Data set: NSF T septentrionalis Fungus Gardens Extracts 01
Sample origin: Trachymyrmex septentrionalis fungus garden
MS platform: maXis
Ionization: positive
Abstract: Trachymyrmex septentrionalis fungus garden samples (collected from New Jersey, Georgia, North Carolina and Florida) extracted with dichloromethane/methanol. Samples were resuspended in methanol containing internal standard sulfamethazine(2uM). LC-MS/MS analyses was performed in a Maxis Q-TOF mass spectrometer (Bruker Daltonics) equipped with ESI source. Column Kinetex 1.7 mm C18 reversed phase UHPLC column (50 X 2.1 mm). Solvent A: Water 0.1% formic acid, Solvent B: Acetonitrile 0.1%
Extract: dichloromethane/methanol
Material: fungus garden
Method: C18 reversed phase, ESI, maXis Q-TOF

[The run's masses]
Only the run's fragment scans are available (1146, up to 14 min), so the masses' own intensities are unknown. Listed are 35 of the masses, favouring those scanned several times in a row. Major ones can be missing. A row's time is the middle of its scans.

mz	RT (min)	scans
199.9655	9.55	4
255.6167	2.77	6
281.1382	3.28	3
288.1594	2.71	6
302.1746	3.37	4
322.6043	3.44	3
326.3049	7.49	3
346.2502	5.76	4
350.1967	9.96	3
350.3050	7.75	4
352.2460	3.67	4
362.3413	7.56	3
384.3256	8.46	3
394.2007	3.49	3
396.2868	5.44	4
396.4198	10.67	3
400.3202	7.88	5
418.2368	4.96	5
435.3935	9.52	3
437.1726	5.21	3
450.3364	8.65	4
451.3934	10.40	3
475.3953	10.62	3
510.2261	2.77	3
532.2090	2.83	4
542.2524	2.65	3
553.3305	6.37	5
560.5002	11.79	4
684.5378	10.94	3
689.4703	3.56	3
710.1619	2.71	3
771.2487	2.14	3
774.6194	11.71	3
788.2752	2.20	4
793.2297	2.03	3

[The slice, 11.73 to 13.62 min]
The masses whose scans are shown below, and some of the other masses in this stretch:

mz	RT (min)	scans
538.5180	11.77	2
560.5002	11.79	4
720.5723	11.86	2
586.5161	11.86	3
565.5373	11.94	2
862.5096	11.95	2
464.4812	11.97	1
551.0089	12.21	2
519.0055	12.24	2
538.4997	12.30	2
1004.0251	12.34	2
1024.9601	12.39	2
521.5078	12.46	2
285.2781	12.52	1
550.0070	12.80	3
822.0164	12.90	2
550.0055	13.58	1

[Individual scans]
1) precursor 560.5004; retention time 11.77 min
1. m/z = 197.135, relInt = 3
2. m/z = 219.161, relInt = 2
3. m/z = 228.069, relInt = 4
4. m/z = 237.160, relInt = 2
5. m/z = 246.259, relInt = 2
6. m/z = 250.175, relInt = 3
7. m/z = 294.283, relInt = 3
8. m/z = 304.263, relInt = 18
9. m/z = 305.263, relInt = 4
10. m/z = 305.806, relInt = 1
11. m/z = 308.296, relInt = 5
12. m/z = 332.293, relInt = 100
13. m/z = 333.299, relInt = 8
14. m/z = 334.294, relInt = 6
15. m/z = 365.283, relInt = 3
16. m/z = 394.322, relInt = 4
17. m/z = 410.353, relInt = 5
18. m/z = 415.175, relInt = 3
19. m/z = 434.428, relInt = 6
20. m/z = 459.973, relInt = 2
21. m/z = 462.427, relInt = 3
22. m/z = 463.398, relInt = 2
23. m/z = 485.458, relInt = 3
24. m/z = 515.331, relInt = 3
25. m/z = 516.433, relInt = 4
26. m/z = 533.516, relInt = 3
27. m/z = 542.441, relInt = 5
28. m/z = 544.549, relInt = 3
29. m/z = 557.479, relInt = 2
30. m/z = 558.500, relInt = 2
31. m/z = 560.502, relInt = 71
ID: Ion C34H67NNaO3+, likely [M+Na]+ of C34H67NO3; structure open. Another ion of the same compound would help confirm this. Confidence 0.91.
Fragment ions: 304.263 = C20H34NO+ | 308.296 = C20H38NO+ | 332.293 = C20H39NNaO+ | 560.502 = C34H67NNaO3+ (precursor)

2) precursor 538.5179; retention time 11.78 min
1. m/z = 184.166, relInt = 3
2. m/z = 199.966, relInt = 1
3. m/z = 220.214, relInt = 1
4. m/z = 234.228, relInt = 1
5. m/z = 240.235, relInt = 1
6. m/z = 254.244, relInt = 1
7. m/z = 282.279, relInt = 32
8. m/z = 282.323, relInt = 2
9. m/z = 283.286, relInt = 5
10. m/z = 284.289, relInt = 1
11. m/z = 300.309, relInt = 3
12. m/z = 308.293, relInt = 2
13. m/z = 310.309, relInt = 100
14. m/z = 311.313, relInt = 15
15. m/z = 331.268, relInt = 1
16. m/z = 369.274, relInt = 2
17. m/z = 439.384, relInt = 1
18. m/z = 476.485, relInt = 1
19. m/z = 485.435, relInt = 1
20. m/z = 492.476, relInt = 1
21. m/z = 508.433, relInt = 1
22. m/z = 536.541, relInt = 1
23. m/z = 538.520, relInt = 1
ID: Comes out with scan 1, and together they fit one molecule, C34H67NO3, as [M+Na]+ there and [M+H]+ here. So this ion is probably C34H68NO3+.
Fragment ions: 282.279 = C18H36NO+ | 310.309 = C20H40NO+ | 538.520 = C34H68NO3+ (precursor)

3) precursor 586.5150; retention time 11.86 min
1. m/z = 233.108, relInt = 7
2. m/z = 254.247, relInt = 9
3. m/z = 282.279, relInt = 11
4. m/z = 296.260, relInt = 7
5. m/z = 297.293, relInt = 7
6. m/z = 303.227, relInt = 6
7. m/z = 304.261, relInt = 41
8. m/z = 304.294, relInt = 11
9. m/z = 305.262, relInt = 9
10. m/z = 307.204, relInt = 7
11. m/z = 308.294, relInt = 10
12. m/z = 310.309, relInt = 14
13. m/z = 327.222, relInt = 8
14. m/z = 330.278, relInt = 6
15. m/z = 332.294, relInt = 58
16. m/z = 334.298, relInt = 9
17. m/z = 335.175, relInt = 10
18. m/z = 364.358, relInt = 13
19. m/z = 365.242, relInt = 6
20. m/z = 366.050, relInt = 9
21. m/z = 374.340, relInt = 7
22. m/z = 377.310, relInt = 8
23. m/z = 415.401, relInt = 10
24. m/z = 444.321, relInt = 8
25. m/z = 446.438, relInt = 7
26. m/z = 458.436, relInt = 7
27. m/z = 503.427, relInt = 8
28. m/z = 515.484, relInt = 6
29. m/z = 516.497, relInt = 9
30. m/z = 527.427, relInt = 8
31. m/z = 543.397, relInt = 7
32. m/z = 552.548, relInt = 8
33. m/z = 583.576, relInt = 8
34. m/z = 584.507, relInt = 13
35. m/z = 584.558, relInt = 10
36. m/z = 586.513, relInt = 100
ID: Best ion formula, uncertain: C36H69NNaO3+. Another ion of the same compound would help confirm this.

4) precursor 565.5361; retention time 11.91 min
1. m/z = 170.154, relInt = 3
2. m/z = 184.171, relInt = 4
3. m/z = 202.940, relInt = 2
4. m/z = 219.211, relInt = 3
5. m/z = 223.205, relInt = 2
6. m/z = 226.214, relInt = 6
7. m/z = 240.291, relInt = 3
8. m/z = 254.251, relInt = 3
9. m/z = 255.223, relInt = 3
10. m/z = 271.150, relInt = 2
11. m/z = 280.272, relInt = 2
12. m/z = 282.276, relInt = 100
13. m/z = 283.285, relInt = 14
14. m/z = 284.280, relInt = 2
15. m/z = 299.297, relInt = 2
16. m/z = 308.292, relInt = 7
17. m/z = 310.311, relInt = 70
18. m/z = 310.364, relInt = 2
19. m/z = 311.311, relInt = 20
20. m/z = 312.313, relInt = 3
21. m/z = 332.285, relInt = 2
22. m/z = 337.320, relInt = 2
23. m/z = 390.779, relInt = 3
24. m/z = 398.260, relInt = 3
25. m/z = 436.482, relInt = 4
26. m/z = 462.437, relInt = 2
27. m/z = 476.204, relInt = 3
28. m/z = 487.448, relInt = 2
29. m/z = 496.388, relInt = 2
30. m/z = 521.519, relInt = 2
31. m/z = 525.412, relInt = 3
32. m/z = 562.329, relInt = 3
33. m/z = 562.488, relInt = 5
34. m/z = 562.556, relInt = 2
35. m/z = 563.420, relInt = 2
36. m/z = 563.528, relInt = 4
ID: Best ion formula, uncertain: C36H70NO3+. What was isolated is the M+1 isotope of that ion.

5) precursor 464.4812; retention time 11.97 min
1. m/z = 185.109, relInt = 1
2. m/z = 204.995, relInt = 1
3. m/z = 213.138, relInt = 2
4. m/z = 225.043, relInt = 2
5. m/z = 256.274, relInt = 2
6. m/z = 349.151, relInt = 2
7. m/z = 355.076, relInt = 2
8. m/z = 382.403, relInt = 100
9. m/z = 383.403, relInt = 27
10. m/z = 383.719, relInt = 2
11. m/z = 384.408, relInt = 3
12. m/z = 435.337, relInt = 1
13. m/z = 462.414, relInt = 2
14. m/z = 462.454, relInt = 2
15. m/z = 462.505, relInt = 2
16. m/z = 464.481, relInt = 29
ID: Formula candidates: C31H62NO+, score 0.26.

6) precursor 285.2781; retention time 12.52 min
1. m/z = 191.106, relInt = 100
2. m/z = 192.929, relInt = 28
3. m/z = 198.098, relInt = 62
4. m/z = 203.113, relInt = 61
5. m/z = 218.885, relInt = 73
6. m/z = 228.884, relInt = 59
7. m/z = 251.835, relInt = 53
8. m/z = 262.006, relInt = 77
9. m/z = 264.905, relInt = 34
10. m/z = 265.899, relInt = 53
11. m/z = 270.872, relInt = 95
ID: Best ion formula, uncertain: C18H37O2+.

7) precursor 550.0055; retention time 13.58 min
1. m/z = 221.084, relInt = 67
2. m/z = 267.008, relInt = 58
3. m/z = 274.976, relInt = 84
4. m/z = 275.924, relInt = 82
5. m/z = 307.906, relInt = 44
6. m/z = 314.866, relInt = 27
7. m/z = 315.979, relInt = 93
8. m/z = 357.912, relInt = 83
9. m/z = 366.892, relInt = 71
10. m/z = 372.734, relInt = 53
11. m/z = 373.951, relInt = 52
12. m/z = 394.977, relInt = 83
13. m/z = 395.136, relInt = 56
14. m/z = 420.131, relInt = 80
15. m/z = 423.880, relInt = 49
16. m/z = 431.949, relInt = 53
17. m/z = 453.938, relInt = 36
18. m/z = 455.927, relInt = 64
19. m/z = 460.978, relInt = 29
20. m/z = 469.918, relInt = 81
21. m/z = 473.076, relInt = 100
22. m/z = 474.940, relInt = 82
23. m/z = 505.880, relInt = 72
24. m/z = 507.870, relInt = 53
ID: Reads as inorganic or metal-containing ion. Confidence 0.65.

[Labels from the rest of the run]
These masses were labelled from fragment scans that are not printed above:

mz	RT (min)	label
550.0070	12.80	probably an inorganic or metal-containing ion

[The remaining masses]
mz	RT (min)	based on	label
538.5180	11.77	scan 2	probably C34H67NO3 [M+H]+
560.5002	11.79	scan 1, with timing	probably [M+Na]+ of the molecule that gives 538.5180 (C34H67NO3)
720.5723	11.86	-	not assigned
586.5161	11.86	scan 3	tentatively C36H69NNaO3+
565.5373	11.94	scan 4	perhaps an isotope peak of C36H70NO3+
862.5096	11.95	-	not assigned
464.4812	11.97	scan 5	not assigned
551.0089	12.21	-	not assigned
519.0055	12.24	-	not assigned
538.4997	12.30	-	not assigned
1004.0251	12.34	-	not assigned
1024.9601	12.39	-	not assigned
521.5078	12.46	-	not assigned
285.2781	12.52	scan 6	tentatively C18H37O2+
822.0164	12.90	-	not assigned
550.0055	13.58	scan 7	probably an inorganic or metal-containing ion

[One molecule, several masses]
- At 11.77 min, 2 masses probably come from one molecule, C34H67NO3: 538.5180 [M+H]+ and 560.5002 [M+Na]+.